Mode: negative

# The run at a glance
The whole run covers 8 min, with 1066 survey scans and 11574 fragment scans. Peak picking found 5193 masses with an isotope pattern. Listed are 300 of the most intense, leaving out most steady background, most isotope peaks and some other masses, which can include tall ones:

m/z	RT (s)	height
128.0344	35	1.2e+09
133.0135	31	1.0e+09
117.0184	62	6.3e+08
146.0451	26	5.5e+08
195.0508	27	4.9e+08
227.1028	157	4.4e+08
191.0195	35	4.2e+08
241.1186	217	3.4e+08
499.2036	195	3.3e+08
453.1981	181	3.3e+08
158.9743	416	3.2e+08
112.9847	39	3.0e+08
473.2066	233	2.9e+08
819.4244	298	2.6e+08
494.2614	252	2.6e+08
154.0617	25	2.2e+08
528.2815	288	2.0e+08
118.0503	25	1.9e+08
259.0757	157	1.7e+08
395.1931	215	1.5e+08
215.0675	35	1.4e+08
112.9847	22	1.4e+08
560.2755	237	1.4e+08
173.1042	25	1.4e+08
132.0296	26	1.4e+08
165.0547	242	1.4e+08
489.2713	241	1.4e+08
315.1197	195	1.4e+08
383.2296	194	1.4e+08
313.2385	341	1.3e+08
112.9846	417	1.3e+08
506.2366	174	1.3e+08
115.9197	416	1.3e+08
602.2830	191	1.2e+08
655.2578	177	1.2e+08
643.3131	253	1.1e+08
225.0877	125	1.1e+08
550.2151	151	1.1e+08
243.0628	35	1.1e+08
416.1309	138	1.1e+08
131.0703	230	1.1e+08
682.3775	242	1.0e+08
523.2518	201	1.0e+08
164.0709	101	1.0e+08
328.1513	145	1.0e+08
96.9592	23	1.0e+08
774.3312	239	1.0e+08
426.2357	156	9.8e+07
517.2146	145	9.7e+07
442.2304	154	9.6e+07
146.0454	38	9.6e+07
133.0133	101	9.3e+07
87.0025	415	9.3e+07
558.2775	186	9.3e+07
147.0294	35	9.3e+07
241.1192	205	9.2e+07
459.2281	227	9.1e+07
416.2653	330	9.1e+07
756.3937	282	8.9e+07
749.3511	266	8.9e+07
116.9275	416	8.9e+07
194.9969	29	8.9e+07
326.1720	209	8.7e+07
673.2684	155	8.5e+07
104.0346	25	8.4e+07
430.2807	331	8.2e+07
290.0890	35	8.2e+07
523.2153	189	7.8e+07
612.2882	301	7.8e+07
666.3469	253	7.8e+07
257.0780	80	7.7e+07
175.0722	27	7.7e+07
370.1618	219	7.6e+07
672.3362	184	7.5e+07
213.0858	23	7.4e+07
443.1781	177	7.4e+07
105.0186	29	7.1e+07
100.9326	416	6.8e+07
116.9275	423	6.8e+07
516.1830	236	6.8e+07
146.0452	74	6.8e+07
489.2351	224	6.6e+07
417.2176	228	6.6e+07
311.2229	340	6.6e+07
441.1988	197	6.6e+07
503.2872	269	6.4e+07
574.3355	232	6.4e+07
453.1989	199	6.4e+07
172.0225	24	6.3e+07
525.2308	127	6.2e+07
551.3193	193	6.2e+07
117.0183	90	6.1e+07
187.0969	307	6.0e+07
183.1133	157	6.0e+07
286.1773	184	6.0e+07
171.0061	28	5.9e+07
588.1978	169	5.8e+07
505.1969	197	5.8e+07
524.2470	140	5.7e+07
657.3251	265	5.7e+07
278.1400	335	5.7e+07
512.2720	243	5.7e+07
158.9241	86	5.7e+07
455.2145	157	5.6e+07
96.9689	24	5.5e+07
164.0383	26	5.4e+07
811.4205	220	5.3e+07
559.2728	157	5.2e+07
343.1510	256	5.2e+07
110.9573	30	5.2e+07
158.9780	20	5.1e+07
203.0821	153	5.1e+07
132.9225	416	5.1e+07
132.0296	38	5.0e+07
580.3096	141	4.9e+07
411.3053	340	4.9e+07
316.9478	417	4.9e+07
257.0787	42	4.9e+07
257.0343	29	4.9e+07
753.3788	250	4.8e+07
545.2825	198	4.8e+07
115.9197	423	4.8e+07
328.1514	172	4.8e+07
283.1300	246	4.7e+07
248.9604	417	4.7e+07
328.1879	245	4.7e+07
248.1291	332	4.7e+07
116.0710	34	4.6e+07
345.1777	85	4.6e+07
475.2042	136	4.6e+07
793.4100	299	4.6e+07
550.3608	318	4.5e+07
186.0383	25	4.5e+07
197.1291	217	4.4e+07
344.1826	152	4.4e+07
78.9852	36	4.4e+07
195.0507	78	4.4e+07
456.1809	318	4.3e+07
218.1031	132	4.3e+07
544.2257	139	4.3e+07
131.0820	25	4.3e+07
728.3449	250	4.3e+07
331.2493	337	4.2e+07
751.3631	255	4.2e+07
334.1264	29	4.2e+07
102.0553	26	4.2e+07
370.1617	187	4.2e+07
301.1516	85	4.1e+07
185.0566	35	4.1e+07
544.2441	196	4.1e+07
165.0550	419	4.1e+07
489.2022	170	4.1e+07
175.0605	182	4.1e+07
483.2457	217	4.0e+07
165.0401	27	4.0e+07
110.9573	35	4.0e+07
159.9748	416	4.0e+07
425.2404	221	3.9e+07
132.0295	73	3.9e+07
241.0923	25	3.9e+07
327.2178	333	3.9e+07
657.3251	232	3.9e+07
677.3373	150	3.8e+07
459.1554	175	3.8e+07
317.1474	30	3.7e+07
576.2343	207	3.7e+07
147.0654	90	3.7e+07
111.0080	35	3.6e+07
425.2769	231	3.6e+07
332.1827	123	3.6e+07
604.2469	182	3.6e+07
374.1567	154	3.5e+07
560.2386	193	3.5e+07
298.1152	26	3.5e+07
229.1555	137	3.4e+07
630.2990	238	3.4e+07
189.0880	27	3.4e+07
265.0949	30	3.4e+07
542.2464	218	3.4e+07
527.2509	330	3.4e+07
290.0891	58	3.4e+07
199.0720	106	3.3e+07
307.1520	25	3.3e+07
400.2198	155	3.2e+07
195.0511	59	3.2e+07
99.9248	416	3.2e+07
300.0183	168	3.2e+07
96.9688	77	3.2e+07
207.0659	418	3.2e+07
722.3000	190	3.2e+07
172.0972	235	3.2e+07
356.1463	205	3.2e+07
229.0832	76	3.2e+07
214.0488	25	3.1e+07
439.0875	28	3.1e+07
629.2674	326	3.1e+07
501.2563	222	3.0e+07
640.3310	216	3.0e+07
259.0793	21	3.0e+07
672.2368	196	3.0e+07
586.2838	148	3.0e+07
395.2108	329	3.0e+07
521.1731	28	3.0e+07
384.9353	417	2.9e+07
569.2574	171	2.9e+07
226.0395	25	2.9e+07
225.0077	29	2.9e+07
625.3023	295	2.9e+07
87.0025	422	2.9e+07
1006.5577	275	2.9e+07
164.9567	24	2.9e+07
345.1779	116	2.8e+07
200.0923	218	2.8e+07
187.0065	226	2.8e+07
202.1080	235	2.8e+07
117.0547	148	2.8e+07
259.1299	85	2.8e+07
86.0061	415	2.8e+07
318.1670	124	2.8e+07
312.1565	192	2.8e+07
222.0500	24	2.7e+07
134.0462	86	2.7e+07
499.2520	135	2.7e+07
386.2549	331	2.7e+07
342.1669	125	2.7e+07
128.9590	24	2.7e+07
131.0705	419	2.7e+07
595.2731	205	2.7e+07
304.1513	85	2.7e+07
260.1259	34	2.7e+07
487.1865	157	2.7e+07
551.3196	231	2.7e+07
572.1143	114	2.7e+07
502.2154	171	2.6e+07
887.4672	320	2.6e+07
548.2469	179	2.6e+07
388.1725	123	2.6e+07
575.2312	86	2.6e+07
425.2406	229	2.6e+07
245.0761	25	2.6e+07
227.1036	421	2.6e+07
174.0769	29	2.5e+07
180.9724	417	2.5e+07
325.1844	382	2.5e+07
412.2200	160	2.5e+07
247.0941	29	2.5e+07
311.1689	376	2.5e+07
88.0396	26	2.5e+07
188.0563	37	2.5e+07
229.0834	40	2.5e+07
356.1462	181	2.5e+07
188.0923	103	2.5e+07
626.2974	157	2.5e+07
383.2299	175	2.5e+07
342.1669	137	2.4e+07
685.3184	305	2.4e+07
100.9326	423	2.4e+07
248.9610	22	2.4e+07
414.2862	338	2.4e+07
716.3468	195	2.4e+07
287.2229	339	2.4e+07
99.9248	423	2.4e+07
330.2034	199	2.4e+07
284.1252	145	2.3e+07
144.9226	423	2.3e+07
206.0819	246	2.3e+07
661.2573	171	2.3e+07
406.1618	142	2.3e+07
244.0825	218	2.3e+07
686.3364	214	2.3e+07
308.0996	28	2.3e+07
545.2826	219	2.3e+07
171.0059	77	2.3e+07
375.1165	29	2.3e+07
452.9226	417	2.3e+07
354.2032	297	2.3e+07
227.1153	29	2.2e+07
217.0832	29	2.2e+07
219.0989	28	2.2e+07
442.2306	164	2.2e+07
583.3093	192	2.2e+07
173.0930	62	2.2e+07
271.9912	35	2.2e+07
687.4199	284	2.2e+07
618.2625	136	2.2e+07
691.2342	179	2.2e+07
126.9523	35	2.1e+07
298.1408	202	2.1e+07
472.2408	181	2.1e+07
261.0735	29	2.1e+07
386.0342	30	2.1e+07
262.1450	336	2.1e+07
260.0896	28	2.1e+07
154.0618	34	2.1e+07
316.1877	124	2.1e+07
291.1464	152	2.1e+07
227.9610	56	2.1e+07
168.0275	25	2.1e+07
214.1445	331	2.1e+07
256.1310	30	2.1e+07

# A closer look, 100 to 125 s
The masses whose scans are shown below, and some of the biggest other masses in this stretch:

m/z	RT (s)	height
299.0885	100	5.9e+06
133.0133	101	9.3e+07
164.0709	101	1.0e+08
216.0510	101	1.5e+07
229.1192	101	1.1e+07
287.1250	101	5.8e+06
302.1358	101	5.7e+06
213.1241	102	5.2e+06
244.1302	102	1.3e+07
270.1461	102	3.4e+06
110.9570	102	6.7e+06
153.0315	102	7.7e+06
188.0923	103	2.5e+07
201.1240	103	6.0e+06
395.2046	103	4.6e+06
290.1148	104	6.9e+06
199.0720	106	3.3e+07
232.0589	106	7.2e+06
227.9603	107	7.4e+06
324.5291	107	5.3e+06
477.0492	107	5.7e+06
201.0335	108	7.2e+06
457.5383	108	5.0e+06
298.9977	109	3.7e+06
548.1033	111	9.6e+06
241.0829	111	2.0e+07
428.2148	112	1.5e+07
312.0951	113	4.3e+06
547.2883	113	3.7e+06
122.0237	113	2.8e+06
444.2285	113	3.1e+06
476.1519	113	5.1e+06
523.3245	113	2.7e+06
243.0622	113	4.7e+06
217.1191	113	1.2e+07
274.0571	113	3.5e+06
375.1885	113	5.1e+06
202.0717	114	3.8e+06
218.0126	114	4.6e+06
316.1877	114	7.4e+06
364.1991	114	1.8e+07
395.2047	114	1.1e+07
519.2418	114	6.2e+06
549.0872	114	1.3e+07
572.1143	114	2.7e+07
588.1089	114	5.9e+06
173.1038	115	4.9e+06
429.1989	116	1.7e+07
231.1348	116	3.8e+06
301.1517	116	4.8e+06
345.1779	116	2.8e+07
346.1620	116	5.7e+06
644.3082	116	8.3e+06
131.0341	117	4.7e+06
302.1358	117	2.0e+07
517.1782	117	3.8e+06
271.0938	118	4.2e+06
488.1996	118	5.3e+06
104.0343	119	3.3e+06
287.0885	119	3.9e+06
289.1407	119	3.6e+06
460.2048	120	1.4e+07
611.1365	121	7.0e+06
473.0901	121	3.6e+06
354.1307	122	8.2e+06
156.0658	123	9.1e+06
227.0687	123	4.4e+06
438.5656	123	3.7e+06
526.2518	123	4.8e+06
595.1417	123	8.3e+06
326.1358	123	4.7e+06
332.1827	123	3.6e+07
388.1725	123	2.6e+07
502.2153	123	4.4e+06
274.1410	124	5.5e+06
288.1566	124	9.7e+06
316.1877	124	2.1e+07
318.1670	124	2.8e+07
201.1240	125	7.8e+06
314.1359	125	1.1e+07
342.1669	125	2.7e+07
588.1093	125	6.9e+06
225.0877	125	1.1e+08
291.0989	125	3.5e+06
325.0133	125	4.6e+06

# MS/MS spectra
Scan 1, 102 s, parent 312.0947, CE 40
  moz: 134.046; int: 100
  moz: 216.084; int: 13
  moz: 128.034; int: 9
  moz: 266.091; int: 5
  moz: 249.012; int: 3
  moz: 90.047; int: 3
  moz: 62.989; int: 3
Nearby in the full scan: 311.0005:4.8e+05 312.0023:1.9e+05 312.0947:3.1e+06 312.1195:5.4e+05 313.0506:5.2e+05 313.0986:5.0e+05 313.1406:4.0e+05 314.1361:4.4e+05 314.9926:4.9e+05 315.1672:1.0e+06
Composition C14H15N3NaO4-; not identified further. This ion alone may not settle the call. Confidence 0.95.
Fragment ions:
  128.034 = C5H6NO3-
  134.046 = C4H8NO4-

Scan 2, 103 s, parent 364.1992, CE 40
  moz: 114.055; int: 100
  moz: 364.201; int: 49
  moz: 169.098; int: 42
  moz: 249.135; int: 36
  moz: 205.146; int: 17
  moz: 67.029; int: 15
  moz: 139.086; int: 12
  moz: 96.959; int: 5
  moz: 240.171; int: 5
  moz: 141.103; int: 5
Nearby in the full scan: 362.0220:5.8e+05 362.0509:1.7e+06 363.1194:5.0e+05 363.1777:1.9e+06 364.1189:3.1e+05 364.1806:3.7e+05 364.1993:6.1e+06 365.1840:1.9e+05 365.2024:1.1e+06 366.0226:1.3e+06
Composition C17H26N5O4-; not identified further. Confidence 1.00.
Fragment ions:
  67.029 = C3H3N2-
  114.055 = C5H8NO2-
  139.086 = C7H11N2O-
  141.103 = C7H13N2O-
  169.098 = C8H13N2O2-
  240.171 = C12H22N3O2-

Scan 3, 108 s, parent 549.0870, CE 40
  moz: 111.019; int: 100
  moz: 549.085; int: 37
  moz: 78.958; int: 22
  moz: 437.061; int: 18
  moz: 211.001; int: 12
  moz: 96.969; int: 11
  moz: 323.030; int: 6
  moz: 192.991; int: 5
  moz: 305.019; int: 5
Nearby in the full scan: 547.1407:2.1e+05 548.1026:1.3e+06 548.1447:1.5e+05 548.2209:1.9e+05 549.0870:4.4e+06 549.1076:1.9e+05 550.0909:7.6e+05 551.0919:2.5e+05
Tentatively Uridylyl-(3',5')-uridine, O=c1ccn(C2OC(COP(=O)(O)OC3C(CO)OC(n4ccc(=O)[nH]c4=O)C3O)C(O)C2O)c(=O)[nH]1 (C18H23N4O14P, [M-H]-). Confidence 0.62.
Fragment ions:
  78.958 = O3P-
  96.969 = H2O4P-
  111.019 = C4H3N2O2-
  549.085 = precursor
Candidates for C18H23N4O14P [M-H]-, with the chance of each:
  Uridylyl-(3',5')-uridine, O=c1ccn(C2OC(COP(=O)(O)OC3C(CO)OC(n4ccc(=O)[nH]c4=O)C3O)C(O)C2O)c(=O)[nH]1 (0.62)
  O=c1ccn(C2OC(COP(=O)(O)OC3C(O)C(CO)OC3n3ccc(=O)[nH]c3=O)C(O)C2O)c(=O)[nH]1 (0.12)
  O=c1ccn(C2OC(COP(=O)(O)OCC3OC(n4ccc(=O)[nH]c4=O)C(O)C3O)C(O)C2O)c(=O)[nH]1 (0.03)
  none of these (0.23)

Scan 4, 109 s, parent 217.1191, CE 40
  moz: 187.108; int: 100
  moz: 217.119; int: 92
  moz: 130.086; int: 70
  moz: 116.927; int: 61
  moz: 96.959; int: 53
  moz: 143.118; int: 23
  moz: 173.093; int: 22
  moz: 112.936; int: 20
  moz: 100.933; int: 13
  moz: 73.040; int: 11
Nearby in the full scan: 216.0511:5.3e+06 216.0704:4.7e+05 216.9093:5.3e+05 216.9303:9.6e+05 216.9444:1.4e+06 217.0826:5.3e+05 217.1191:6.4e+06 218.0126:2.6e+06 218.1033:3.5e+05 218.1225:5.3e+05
Tentatively Serylleucine, CC(C)CC(NC(=O)C(N)CO)C(=O)O or a related isomer (C9H18N2O4, [M-H]-). Confidence 0.62.
Fragment ions:
  73.040 = C2H5N2O-
  130.086 = C6H12NO2-
  143.118 = C7H15N2O-
  173.093 = C7H13N2O3-
  187.108 = C8H15N2O3-
  217.119 = precursor
Candidates for C9H18N2O4 [M-H]-, with the chance of each:
  Serylleucine, CC(C)CC(NC(=O)C(N)CO)C(=O)O (0.18)
  Ser-Ile, CCC(C)C(NC(=O)C(N)CO)C(=O)O (0.07)
  none of these (0.75)

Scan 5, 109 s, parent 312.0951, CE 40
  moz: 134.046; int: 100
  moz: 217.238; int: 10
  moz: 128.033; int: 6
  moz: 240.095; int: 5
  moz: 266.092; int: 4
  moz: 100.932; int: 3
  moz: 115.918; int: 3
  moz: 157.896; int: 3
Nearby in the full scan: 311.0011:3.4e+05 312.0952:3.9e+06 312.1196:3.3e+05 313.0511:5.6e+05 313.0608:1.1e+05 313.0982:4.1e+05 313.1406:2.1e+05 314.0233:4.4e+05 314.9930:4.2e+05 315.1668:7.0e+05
Composition C11H14N5O6-; not identified further. Confidence 1.00.
Fragment ions:
  240.095 = C10H14N3O4-

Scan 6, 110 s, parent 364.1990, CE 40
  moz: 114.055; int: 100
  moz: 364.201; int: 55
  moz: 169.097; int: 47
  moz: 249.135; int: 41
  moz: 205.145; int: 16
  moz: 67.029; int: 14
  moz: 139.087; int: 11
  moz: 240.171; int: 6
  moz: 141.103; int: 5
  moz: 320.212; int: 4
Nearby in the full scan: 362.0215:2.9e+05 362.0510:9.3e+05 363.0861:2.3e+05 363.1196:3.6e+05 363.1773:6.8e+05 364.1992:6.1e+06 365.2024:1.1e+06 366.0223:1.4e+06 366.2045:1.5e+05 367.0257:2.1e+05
By mass alone: 114.055 C5H8NO2-, 67.029 C3H3N2-. Formula candidates: C17H26N5O4-, score 0.29. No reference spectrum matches.

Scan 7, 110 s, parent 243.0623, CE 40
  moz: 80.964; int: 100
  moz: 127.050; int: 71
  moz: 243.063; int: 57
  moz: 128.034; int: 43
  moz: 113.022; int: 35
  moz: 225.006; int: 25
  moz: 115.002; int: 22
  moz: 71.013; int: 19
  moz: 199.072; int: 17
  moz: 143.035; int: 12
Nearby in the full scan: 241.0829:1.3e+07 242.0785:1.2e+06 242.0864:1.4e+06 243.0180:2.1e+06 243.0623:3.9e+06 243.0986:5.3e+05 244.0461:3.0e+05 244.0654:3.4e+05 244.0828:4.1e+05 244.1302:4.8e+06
Losses from the precursor: CO2 to 199.072. By mass alone: 128.034 C5H6NO3-, 115.002 C4H3O4-, 71.013 C3H3O2-. No confident formula. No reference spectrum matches.

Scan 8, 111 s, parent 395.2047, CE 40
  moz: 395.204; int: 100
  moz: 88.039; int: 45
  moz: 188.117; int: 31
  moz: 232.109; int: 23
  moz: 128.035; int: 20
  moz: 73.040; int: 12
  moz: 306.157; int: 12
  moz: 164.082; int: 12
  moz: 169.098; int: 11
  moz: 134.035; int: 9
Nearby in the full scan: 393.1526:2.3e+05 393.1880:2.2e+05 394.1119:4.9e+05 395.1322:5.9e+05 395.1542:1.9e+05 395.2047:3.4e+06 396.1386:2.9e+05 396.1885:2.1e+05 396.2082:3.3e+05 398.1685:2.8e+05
Likely formula C17H28N6O5 ([M-H]-, ion C17H27N6O5-). Confidence 0.99.
Fragment ions:
  73.040 = C2H5N2O-
  88.039 = C3H6NO2-
  128.035 = C5H6NO3-
  134.035 = C6H4N3O-
  164.082 = C8H10N3O-
  169.098 = C8H13N2O2-
  188.117 = C11H14N3-
  395.204 = precursor
Candidates for C17H28N6O5 [M-H]-, with the chance of each:
  CC(C)CC(NC(=O)CN)C(=O)NC(Cc1cnc[nH]1)C(=O)NC(C)C(=O)O (in silico) (0.05)
  CCC(C)C(NC(=O)CN)C(=O)NC(Cc1cnc[nH]1)C(=O)NC(C)C(=O)O (in silico) (0.05)
  none of these (0.90)

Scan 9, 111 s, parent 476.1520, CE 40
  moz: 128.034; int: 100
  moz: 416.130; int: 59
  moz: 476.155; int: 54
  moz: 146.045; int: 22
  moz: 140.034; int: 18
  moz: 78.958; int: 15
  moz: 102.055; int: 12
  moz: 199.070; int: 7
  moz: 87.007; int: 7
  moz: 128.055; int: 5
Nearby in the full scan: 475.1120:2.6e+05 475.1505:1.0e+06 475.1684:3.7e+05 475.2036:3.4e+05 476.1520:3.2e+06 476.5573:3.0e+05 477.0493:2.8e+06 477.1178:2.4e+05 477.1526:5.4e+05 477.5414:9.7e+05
Losses from the precursor: C2H4O2 to 416.130. By mass alone: 140.034 C6H6NO3-, 128.034 C5H6NO3-, 102.055 C4H8NO2-, 87.007 C3H3O3-. No confident formula. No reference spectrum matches.

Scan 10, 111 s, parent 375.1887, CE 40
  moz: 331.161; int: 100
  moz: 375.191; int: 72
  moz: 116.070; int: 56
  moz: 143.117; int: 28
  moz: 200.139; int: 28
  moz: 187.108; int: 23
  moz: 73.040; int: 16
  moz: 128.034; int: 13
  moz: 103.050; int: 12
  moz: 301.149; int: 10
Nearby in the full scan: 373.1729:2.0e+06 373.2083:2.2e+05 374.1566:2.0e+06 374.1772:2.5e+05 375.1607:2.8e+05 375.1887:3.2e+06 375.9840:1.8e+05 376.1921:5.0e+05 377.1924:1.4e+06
By mass alone: 128.034 C5H6NO3-, 116.070 C5H10NO2-, 73.040 C2H5N2O-. Formula candidates: C15H27N4O7-, score 0.11. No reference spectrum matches.

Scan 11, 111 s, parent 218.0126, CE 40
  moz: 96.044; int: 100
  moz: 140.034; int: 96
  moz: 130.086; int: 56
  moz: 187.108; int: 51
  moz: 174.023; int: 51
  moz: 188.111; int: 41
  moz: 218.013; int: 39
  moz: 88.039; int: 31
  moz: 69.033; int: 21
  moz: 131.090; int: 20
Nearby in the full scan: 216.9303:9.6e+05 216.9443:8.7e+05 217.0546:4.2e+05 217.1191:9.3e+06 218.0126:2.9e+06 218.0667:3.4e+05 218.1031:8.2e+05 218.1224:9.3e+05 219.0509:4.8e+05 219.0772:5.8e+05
Likely formula C7H9NO5S ([M-H]-, ion C7H8NO5S-). Confidence 0.95.
Fragment ions:
  69.033 = C4H5O-
  88.039 = C3H6NO2-
  96.044 = C5H6NO-
  140.034 = C6H6NO3-
  174.023 = C6H8NO3S-
  218.013 = precursor

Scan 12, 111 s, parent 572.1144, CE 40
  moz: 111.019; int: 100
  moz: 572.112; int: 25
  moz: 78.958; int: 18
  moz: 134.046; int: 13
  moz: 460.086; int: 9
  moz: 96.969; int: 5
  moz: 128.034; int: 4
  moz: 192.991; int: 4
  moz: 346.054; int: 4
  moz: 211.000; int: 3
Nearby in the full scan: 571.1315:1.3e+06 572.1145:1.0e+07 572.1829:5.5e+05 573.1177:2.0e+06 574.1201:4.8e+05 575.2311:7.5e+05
Likely formula C19H24N7O12P ([M-H]-, ion C19H23N7O12P-). Confidence 0.99.
Fragment ions:
  78.958 = O3P-
  96.969 = H2O4P-
  111.019 = C4H3N2O2-
  128.034 = C5H6NO3-
  572.112 = precursor
Candidates for C19H24N7O12P [M-H]-, with the chance of each:
  Nc1ncnc2c1ncn2C1OC(CO)C(OP(=O)(O)OCC2OC(n3ccc(=O)[nH]c3=O)C(O)C2O)C1O (0.18)
  Uridylyladenosine, Nc1ncnc2c1ncn2C1OC(COP(=O)(O)OC2C(CO)OC(n3ccc(=O)[nH]c3=O)C2O)C(O)C1O (0.16)
  Nc1ncnc2c1ncn2C1OC(COP(=O)(O)OC2C(O)C(CO)OC2n2ccc(O)nc2=O)C(O)C1O (0.08)
  none of these (0.58)

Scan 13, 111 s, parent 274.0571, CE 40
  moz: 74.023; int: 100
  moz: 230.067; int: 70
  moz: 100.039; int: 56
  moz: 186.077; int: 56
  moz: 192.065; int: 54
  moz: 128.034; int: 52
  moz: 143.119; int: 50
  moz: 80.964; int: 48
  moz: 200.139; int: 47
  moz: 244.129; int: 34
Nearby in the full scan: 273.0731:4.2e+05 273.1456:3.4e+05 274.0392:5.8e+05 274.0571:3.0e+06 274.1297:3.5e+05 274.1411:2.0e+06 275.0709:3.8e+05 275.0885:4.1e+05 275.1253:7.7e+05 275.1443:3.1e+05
Tentative composition C10H12NO8-. The spectrum may be mixed.

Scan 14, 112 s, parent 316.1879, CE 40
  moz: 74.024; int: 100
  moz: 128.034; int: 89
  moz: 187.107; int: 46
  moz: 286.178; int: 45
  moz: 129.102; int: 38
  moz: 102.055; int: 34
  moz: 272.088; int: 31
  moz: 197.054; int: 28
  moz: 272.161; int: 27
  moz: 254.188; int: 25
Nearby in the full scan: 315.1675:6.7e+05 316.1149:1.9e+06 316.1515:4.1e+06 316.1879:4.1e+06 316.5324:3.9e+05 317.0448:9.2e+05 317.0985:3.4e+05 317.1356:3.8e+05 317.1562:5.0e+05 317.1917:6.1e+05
Likely formula C14H27N3O5 ([M-H]-, ion C14H26N3O5-). Confidence 0.95.
Fragment ions:
  74.024 = C2H4NO2-
  102.055 = C4H8NO2-
  128.034 = C5H6NO3-
  129.102 = C6H13N2O-
  187.107 = C8H15N2O3-

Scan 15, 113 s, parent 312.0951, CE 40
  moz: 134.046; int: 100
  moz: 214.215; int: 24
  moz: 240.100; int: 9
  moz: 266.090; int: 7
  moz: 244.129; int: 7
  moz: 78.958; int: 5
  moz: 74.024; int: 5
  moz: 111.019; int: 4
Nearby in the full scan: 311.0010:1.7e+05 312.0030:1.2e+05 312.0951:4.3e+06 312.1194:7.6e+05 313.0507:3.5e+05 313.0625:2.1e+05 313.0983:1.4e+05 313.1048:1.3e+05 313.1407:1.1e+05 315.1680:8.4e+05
Tentative composition C11H14N5O6-. Confidence 0.69.
Fragment ions:
  74.024 = C2H4NO2-
  111.019 = C4H3N2O2-
  134.046 = C5H4N5-

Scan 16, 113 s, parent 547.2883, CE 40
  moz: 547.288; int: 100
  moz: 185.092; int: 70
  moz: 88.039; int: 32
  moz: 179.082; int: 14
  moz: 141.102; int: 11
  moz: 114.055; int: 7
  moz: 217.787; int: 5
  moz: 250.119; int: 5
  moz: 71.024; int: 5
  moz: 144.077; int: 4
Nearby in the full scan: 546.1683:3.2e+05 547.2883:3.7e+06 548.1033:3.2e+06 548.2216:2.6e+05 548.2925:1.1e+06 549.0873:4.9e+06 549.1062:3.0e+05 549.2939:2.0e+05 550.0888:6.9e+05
By mass alone: 114.055 C5H8NO2-, 88.039 C3H6NO2-, 71.024 C2H3N2O-. No confident formula. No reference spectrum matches.

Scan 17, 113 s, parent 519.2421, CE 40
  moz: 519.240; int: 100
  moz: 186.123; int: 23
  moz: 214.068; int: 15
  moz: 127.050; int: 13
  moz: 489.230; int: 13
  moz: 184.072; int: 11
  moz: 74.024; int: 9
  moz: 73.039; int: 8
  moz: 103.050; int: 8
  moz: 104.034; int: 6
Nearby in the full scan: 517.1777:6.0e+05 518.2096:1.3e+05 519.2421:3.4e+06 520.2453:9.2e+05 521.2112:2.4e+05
Losses from the precursor: CH2O to 489.230. By mass alone: 104.034 C3H6NO3-, 74.024 C2H4NO2-, 73.039 C2H5N2O-. No confident formula. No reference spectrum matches.

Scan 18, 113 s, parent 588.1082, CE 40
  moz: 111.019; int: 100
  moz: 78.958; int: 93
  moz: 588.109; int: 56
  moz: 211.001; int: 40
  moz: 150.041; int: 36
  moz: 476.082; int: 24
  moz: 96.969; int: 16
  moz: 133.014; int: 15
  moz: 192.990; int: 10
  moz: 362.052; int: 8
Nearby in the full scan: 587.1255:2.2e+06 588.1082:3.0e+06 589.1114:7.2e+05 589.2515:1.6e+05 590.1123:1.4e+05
Composition C19H23N7O13P-; not identified further. Confidence 0.97.
Fragment ions:
  78.958 = O3P-
  96.969 = H2O4P-
  111.019 = C4H3N2O2-
  150.041 = C5H4N5O-
  588.109 = precursor

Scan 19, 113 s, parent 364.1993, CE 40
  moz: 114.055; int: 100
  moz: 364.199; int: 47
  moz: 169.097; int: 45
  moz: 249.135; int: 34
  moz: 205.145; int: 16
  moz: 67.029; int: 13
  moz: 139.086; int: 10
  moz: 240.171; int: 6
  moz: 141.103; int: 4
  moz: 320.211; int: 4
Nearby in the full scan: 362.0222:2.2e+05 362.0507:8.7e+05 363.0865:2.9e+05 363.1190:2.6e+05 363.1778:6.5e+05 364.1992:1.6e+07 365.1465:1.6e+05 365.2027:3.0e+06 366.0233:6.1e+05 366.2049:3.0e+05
Composition C17H26N5O4-; not identified further. Confidence 1.00.
Fragment ions:
  67.029 = C3H3N2-
  114.055 = C5H8NO2-
  139.086 = C7H11N2O-
  141.103 = C7H13N2O-
  169.097 = C8H13N2O2-
  205.145 = C11H17N4-
  364.199 = precursor

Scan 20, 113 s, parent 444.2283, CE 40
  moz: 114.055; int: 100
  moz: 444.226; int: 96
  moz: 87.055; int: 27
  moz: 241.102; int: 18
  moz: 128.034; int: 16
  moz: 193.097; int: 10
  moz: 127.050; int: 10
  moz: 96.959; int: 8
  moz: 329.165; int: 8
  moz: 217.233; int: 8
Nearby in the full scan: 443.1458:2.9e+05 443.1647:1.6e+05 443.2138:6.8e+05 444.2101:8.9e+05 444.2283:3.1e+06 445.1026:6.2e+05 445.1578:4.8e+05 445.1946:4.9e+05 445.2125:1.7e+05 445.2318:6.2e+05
By mass alone: 128.034 C5H6NO3-, 114.055 C5H8NO2-, 87.055 C3H7N2O-. Formula candidates: C19H34N5O5S-, score 0.14. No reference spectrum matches.

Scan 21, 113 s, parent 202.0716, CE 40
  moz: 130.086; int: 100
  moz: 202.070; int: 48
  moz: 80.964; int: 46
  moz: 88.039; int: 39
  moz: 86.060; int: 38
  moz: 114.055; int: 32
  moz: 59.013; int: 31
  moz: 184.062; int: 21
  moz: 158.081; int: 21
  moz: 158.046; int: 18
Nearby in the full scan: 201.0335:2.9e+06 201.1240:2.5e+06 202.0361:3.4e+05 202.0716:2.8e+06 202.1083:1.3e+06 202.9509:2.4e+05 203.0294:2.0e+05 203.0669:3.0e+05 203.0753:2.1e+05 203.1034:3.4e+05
Composition C8H12NO5-; not identified further. Confidence 1.00.
Fragment ions:
  59.013 = C2H3O2-
  86.060 = C4H8NO-
  88.039 = C3H6NO2-
  114.055 = C5H8NO2-
  130.086 = C6H12NO2-
  158.081 = C7H12NO3-
  202.070 = precursor

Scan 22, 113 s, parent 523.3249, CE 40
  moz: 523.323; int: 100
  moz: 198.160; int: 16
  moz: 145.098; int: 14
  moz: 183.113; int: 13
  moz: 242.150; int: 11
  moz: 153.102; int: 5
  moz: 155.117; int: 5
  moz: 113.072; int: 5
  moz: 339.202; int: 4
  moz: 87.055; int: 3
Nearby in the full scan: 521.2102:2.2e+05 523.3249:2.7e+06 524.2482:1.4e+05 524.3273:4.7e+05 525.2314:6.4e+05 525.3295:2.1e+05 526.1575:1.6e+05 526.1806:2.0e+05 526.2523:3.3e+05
By mass alone: 113.072 C5H9N2O-, 87.055 C3H7N2O-. Formula candidates: C25H43N6O6-, score 0.13. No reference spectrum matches.

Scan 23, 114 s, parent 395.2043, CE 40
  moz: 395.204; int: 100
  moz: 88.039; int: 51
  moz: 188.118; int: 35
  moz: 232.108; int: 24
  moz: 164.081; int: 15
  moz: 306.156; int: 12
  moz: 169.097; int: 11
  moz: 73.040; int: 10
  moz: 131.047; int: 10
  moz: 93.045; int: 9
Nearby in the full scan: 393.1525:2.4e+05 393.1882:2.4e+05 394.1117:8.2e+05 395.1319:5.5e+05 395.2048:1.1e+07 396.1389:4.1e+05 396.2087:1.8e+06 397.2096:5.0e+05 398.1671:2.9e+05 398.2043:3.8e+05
Likely formula C17H28N6O5 ([M-H]-, ion C17H27N6O5-). Confidence 0.98. Likely class: Polypeptides.
Fragment ions:
  73.040 = C2H5N2O-
  88.039 = C3H6NO2-
  93.045 = C5H5N2-
  164.081 = C8H10N3O-
  169.097 = C8H13N2O2-
  188.118 = C11H14N3-
  306.156 = C14H20N5O3-
  395.204 = precursor
Candidates for C17H28N6O5 [M-H]-, with the chance of each:
  CC(C)CC(NC(=O)CN)C(=O)NC(Cc1cnc[nH]1)C(=O)NC(C)C(=O)O (in silico) (0.05)
  CCC(C)C(NC(=O)CN)C(=O)NC(Cc1cnc[nH]1)C(=O)NC(C)C(=O)O (in silico) (0.05)
  none of these (0.90)

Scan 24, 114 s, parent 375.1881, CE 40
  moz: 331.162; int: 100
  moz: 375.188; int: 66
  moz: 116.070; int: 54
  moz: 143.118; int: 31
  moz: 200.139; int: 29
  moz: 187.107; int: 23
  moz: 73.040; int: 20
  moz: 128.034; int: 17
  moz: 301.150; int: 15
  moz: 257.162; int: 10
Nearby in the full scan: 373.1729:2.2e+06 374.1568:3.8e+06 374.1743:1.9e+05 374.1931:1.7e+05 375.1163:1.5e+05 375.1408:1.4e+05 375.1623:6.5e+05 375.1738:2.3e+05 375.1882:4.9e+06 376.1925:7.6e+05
By mass alone: 128.034 C5H6NO3-, 116.070 C5H10NO2-, 73.040 C2H5N2O-. Formula candidates: C15H27N4O7-, score 0.14. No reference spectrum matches.

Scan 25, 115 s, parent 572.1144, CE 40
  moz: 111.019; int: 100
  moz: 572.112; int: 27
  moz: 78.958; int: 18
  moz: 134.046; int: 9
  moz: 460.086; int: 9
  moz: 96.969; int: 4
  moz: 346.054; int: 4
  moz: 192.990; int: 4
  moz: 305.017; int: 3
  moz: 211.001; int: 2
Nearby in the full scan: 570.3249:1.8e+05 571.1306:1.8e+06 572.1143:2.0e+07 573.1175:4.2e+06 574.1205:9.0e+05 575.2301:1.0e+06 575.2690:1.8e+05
Likely formula C19H24N7O12P ([M-H]-, ion C19H23N7O12P-). Confidence 0.99.
Fragment ions:
  78.958 = O3P-
  96.969 = H2O4P-
  111.019 = C4H3N2O2-
  572.112 = precursor
Candidates for C19H24N7O12P [M-H]-, with the chance of each:
  Nc1ncnc2c1ncn2C1OC(CO)C(OP(=O)(O)OCC2OC(n3ccc(=O)[nH]c3=O)C(O)C2O)C1O (0.18)
  Uridylyladenosine, Nc1ncnc2c1ncn2C1OC(COP(=O)(O)OC2C(CO)OC(n3ccc(=O)[nH]c3=O)C2O)C(O)C1O (0.16)
  Nc1ncnc2c1ncn2C1OC(COP(=O)(O)OC2C(O)C(CO)OC2n2ccc(O)nc2=O)C(O)C1O (0.08)
  none of these (0.58)

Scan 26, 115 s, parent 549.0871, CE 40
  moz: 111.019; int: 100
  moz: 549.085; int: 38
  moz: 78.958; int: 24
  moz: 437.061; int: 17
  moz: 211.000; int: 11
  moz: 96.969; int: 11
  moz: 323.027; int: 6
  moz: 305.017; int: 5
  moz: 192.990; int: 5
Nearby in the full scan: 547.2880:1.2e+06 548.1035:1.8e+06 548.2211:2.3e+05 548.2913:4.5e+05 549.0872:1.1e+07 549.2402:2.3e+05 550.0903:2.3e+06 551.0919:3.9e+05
Tentatively Uridylyl-(3',5')-uridine, O=c1ccn(C2OC(COP(=O)(O)OC3C(CO)OC(n4ccc(=O)[nH]c4=O)C3O)C(O)C2O)c(=O)[nH]1 (C18H23N4O14P, [M-H]-). Confidence 0.62.
Fragment ions:
  78.958 = O3P-
  96.969 = H2O4P-
  111.019 = C4H3N2O2-
  549.085 = precursor
Candidates for C18H23N4O14P [M-H]-, with the chance of each:
  Uridylyl-(3',5')-uridine, O=c1ccn(C2OC(COP(=O)(O)OC3C(CO)OC(n4ccc(=O)[nH]c4=O)C3O)C(O)C2O)c(=O)[nH]1 (0.62)
  O=c1ccn(C2OC(COP(=O)(O)OC3C(O)C(CO)OC3n3ccc(=O)[nH]c3=O)C(O)C2O)c(=O)[nH]1 (0.12)
  O=c1ccn(C2OC(COP(=O)(O)OCC3OC(n4ccc(=O)[nH]c4=O)C(O)C3O)C(O)C2O)c(=O)[nH]1 (0.03)
  none of these (0.23)

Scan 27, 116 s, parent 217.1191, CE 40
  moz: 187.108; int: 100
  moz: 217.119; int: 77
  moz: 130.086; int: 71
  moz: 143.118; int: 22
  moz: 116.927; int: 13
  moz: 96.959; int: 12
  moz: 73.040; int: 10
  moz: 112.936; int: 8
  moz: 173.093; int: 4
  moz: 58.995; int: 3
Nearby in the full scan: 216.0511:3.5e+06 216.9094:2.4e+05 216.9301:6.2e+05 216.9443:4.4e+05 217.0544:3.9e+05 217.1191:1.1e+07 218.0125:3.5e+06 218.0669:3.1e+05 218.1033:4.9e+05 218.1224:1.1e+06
Composition C9H17N2O4-; not identified further. Confidence 1.00.
Fragment ions:
  73.040 = C2H5N2O-
  130.086 = C6H12NO2-
  143.118 = C7H15N2O-
  173.093 = C7H13N2O3-
  187.108 = C8H15N2O3-
  217.119 = precursor

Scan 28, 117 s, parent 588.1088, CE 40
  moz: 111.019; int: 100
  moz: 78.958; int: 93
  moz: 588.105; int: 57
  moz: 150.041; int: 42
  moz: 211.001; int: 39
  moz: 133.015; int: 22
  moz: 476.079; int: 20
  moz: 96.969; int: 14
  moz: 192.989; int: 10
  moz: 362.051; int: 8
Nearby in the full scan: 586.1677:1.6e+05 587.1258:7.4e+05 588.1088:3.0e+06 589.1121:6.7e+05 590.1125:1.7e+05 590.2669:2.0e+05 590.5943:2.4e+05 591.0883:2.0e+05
Likely formula C19H24N7O13P ([M-H]-, ion C19H23N7O13P-). Confidence 0.75.
Fragment ions:
  78.958 = O3P-
  96.969 = H2O4P-
  111.019 = C4H3N2O2-
  588.105 = precursor

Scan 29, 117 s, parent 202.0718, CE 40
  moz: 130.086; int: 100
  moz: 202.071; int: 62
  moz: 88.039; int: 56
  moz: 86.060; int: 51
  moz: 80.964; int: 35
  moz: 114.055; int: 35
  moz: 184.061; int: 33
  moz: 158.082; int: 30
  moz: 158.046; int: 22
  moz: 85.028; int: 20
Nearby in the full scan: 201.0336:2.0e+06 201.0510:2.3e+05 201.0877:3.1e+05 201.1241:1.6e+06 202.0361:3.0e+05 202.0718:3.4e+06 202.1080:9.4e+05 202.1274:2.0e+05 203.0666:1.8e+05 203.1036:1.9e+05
Composition C8H12NO5-; not identified further. Confidence 1.00.
Fragment ions:
  85.028 = C4H5O2-
  86.060 = C4H8NO-
  88.039 = C3H6NO2-
  114.055 = C5H8NO2-
  130.086 = C6H12NO2-
  158.046 = C6H8NO4-
  158.082 = C7H12NO3-
  184.061 = C8H10NO4-
  202.071 = precursor

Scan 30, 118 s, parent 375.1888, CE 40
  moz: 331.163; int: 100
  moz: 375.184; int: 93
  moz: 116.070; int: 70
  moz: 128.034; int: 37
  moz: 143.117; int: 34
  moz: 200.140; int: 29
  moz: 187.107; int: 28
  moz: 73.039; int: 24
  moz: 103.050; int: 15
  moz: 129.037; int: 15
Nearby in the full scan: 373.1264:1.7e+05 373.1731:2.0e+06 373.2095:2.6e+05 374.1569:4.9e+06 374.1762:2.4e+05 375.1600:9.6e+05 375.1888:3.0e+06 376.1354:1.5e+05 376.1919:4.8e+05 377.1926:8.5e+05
By mass alone: 116.070 C5H10NO2-, 103.050 C3H7N2O2-, 73.039 C2H5N2O-. No confident formula. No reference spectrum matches.

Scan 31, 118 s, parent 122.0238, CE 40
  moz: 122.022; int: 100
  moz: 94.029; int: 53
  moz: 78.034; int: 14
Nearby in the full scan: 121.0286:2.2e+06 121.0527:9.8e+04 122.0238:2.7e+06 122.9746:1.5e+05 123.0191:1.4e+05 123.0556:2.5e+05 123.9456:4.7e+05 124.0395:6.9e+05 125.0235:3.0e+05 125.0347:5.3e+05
Likely formula C6H5NO2 ([M-H]-, ion C6H4NO2-). Confidence 0.99.
Fragment ions:
  78.034 = C5H4N-
  94.029 = C5H4NO-
  122.022 = precursor
Candidates for C6H5NO2 [M-H]-, with the chance of each:
  Isonicotinic acid, O=C(O)c1ccncc1 (0.24)
  nicotinic acid, O=C(O)c1cccnc1 (0.10)
  1,4-dihydrofuro[3,4-b]pyrrol-6-one, O=C1OCc2cc[nH]c21 (0.10)
  2-hydroxy-4-iminocyclohexa-2,5-dien-1-one, N=C1C=CC(=O)C(O)=C1 (0.06)
  1H-pyrrole-2,5-dicarbaldehyde, O=Cc1ccc(C=O)[nH]1 (0.05)
  none of these (0.45)

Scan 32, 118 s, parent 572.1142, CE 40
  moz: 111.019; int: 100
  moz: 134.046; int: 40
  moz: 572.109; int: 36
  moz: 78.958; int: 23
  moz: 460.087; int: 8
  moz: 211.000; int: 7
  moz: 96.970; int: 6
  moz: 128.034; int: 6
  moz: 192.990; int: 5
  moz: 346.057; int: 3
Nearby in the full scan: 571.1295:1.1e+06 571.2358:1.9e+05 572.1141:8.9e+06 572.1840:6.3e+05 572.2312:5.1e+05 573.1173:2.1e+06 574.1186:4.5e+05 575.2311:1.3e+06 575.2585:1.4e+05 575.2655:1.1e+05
Likely formula C19H24N7O12P ([M-H]-, ion C19H23N7O12P-). Confidence 0.99.
Fragment ions:
  78.958 = O3P-
  96.970 = H2O4P-
  111.019 = C4H3N2O2-
  128.034 = C5H6NO3-
  572.109 = precursor
Candidates for C19H24N7O12P [M-H]-, with the chance of each:
  Nc1ncnc2c1ncn2C1OC(CO)C(OP(=O)(O)OCC2OC(n3ccc(=O)[nH]c3=O)C(O)C2O)C1O (0.18)
  Uridylyladenosine, Nc1ncnc2c1ncn2C1OC(COP(=O)(O)OC2C(CO)OC(n3ccc(=O)[nH]c3=O)C2O)C(O)C1O (0.16)
  Nc1ncnc2c1ncn2C1OC(COP(=O)(O)OC2C(O)C(CO)OC2n2ccc(O)nc2=O)C(O)C1O (0.08)
  none of these (0.58)

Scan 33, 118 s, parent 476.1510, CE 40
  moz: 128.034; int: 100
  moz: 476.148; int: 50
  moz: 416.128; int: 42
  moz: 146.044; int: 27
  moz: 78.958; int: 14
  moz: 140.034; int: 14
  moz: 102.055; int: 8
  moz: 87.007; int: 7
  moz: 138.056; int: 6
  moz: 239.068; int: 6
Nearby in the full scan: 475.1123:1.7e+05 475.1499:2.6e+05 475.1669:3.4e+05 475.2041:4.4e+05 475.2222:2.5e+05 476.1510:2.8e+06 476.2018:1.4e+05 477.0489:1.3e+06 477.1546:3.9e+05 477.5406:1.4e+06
Likely formula C16H23N3O10 ([M+CH3COO]-, ion C18H26N3O12-). This ion alone may not settle the call. Confidence 0.76.
Fragment ions:
  87.007 = C3H3O3-
  102.055 = C4H8NO2-
  128.034 = C5H6NO3-
  138.056 = C7H8NO2-
  140.034 = C6H6NO3-
  146.044 = C5H8NO4-
  239.068 = C15H11O3-
  416.128 = C16H22N3O10-
  476.148 = precursor

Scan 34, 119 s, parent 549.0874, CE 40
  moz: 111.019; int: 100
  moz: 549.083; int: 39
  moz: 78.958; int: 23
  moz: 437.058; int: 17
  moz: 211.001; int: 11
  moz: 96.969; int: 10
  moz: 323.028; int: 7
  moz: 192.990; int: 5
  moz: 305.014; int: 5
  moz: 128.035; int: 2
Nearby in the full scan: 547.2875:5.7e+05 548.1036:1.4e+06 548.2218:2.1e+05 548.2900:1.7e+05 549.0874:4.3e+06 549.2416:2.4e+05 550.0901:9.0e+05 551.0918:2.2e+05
Tentatively Uridylyl-(3',5')-uridine, O=c1ccn(C2OC(COP(=O)(O)OC3C(CO)OC(n4ccc(=O)[nH]c4=O)C3O)C(O)C2O)c(=O)[nH]1 (C18H23N4O14P, [M-H]-). Confidence 0.62.
Fragment ions:
  78.958 = O3P-
  96.969 = H2O4P-
  111.019 = C4H3N2O2-
  549.083 = precursor
Candidates for C18H23N4O14P [M-H]-, with the chance of each:
  Uridylyl-(3',5')-uridine, O=c1ccn(C2OC(COP(=O)(O)OC3C(CO)OC(n4ccc(=O)[nH]c4=O)C3O)C(O)C2O)c(=O)[nH]1 (0.62)
  O=c1ccn(C2OC(COP(=O)(O)OC3C(O)C(CO)OC3n3ccc(=O)[nH]c3=O)C(O)C2O)c(=O)[nH]1 (0.12)
  O=c1ccn(C2OC(COP(=O)(O)OCC3OC(n4ccc(=O)[nH]c4=O)C(O)C3O)C(O)C2O)c(=O)[nH]1 (0.03)
  none of these (0.23)

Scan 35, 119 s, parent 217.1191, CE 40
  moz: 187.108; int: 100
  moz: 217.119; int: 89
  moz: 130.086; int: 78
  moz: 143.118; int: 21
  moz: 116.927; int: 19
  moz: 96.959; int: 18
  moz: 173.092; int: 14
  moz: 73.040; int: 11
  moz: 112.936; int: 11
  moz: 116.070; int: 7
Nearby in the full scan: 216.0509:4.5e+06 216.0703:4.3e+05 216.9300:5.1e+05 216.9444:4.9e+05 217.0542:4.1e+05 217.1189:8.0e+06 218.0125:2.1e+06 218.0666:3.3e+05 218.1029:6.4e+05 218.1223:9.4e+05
Tentatively Serylleucine, CC(C)CC(NC(=O)C(N)CO)C(=O)O or a related isomer (C9H18N2O4, [M-H]-). Confidence 0.62.
Fragment ions:
  73.040 = C2H5N2O-
  116.070 = C5H10NO2-
  130.086 = C6H12NO2-
  143.118 = C7H15N2O-
  173.092 = C7H13N2O3-
  187.108 = C8H15N2O3-
  217.119 = precursor
Candidates for C9H18N2O4 [M-H]-, with the chance of each:
  Serylleucine, CC(C)CC(NC(=O)C(N)CO)C(=O)O (0.18)
  Ser-Ile, CCC(C)C(NC(=O)C(N)CO)C(=O)O (0.07)
  none of these (0.75)

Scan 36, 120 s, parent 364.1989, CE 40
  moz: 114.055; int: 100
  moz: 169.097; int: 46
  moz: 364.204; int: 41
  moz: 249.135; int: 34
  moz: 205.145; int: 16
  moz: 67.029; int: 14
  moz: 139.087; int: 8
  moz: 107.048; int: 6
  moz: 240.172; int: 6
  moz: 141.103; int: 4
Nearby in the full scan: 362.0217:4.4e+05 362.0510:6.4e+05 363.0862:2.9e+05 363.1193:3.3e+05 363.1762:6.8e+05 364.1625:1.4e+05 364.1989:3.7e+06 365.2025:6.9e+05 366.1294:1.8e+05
Composition C17H26N5O4-; not identified further. Confidence 1.00.
Fragment ions:
  67.029 = C3H3N2-
  107.048 = C7H7O-
  114.055 = C5H8NO2-
  139.087 = C7H11N2O-
  141.103 = C7H13N2O-
  169.097 = C8H13N2O2-
  205.145 = C11H17N4-

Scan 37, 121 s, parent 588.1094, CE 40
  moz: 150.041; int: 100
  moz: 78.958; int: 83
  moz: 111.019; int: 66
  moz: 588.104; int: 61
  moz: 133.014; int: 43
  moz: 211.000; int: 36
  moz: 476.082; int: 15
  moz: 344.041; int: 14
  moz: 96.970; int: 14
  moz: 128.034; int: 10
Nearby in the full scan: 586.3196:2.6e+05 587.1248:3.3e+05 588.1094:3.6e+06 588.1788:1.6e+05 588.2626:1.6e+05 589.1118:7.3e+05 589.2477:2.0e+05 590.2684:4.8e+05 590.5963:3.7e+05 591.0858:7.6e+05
Likely formula C19H24N7O13P ([M-H]-, ion C19H23N7O13P-). Confidence 0.77.
Fragment ions:
  78.958 = O3P-
  96.970 = H2O4P-
  111.019 = C4H3N2O2-
  128.034 = C5H6NO3-
  150.041 = C5H4N5O-
  588.104 = precursor

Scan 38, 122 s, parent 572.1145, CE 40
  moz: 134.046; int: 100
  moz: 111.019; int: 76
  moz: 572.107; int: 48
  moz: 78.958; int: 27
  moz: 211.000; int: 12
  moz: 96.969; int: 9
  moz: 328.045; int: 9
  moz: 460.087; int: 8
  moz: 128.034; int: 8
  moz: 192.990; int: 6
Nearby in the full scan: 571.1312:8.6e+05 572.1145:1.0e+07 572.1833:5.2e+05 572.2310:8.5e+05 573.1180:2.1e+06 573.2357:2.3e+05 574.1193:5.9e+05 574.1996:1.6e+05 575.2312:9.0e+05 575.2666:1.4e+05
Likely formula C19H24N7O12P ([M-H]-, ion C19H23N7O12P-). Confidence 0.98.
Fragment ions:
  78.958 = O3P-
  96.969 = H2O4P-
  111.019 = C4H3N2O2-
  128.034 = C5H6NO3-
  572.107 = precursor
Candidates for C19H24N7O12P [M-H]-, with the chance of each:
  Nc1ncnc2c1ncn2C1OC(CO)C(OP(=O)(O)OCC2OC(n3ccc(=O)[nH]c3=O)C(O)C2O)C1O (0.18)
  Uridylyladenosine, Nc1ncnc2c1ncn2C1OC(COP(=O)(O)OC2C(CO)OC(n3ccc(=O)[nH]c3=O)C2O)C(O)C1O (0.16)
  Nc1ncnc2c1ncn2C1OC(COP(=O)(O)OC2C(O)C(CO)OC2n2ccc(O)nc2=O)C(O)C1O (0.08)
  none of these (0.58)

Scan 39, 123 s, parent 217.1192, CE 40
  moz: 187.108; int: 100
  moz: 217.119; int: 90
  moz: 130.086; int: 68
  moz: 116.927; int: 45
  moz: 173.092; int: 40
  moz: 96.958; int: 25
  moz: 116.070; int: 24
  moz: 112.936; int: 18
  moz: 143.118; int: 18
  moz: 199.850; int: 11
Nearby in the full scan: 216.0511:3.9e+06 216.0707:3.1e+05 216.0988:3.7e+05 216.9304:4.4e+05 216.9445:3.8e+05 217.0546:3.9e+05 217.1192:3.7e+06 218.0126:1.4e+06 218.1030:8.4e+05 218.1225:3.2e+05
Tentatively Serylleucine, CC(C)CC(NC(=O)C(N)CO)C(=O)O or a related isomer (C9H18N2O4, [M-H]-). Confidence 0.62.
Fragment ions:
  116.070 = C5H10NO2-
  130.086 = C6H12NO2-
  143.118 = C7H15N2O-
  173.092 = C7H13N2O3-
  187.108 = C8H15N2O3-
  217.119 = precursor
Candidates for C9H18N2O4 [M-H]-, with the chance of each:
  Serylleucine, CC(C)CC(NC(=O)C(N)CO)C(=O)O (0.18)
  Ser-Ile, CCC(C)C(NC(=O)C(N)CO)C(=O)O (0.07)
  none of these (0.75)

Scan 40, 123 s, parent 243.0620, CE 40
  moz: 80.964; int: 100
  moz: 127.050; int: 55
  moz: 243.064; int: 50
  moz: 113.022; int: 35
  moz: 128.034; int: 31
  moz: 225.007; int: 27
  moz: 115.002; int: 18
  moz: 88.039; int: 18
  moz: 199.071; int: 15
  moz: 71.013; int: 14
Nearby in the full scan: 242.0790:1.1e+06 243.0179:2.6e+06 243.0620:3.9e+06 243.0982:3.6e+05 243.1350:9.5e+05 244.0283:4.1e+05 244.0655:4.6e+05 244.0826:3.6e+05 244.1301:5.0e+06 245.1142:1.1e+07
Composition C9H11N2O6-; not identified further. Confidence 0.94. The spectrum may be mixed.
Fragment ions:
  71.013 = C3H3O2-
  88.039 = C3H6NO2-
  113.022 = C5H5O3-
  115.002 = C4H3O4-
  127.050 = C5H7N2O2-
  128.034 = C5H6NO3-
  199.071 = C8H11N2O4-

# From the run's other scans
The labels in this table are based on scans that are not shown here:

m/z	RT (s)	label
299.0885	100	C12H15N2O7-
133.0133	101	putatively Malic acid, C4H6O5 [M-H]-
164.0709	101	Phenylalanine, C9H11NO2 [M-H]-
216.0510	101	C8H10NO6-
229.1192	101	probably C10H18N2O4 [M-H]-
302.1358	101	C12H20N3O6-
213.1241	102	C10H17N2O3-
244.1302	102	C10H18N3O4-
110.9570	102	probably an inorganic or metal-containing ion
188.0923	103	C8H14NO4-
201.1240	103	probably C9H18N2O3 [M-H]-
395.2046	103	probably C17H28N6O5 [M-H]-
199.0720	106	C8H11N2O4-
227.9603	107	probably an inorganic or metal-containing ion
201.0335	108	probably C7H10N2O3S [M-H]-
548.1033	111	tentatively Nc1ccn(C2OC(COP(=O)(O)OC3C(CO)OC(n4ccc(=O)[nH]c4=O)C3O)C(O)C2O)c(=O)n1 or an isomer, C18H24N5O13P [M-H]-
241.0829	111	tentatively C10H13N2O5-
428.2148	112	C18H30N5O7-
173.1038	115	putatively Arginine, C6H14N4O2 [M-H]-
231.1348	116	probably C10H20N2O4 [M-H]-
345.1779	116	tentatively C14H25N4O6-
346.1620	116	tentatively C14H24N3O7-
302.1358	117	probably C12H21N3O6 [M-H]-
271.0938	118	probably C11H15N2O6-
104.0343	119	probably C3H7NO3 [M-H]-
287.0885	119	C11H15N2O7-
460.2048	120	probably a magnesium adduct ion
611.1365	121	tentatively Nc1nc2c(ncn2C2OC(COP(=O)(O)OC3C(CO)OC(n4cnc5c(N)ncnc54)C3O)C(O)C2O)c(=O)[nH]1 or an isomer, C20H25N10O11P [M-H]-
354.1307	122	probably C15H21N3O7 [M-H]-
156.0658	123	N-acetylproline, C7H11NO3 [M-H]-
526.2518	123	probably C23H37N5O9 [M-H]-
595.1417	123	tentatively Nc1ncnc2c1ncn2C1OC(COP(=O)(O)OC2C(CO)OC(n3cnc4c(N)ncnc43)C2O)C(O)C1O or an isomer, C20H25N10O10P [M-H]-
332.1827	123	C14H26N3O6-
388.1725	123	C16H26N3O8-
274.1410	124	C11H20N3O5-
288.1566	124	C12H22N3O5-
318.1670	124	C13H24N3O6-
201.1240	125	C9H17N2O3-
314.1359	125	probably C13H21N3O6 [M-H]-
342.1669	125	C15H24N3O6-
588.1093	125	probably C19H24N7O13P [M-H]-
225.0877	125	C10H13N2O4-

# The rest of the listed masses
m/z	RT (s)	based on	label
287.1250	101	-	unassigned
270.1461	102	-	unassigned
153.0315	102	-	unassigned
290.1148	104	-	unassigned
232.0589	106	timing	probably [M-H+HCOONa]- of the molecule that gives 164.0709 (Phenylalanine)
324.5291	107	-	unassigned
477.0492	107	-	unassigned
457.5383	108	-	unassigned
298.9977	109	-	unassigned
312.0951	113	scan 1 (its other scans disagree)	probably C14H15N3NaO4-
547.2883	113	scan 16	unassigned
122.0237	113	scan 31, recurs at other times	probably C6H5NO2 [M-H]- (perhaps background, or a peak's tail)
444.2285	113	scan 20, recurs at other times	unassigned (perhaps background, or a peak's tail)
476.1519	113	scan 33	probably C16H23N3O10 [M+CH3COO]-
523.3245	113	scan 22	unassigned
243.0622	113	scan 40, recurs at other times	C9H11N2O6- (the spectrum may be mixed) (perhaps background, or a peak's tail)
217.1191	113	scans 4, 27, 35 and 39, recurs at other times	tentatively Serylleucine or an isomer, C9H18N2O4 [M-H]- (perhaps background, or a peak's tail)
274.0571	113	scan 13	tentatively C10H12NO8- (the spectrum may be mixed)
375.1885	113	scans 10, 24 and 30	unassigned
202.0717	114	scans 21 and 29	C8H12NO5-
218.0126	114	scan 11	probably C7H9NO5S [M-H]-
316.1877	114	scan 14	probably C14H27N3O5 [M-H]-
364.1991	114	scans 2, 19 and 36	C17H26N5O4-
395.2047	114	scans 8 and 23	probably C17H28N6O5 [M-H]-
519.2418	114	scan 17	unassigned
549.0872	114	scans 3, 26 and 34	tentatively Uridylyl-(3',5')-uridine, C18H23N4O14P [M-H]-
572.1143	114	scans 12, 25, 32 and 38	probably C19H24N7O12P [M-H]-
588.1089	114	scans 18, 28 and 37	probably C19H24N7O13P [M-H]-
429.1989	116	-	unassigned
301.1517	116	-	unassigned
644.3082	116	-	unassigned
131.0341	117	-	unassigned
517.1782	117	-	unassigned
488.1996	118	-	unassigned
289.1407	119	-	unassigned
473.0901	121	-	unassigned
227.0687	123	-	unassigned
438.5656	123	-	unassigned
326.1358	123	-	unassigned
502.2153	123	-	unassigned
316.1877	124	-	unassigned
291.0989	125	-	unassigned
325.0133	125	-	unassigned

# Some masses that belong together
- At 101 s, 2 masses probably come from one molecule, Phenylalanine (C9H11NO2): 164.0709 [M-H]- and 232.0589 [M-H+HCOONa]-.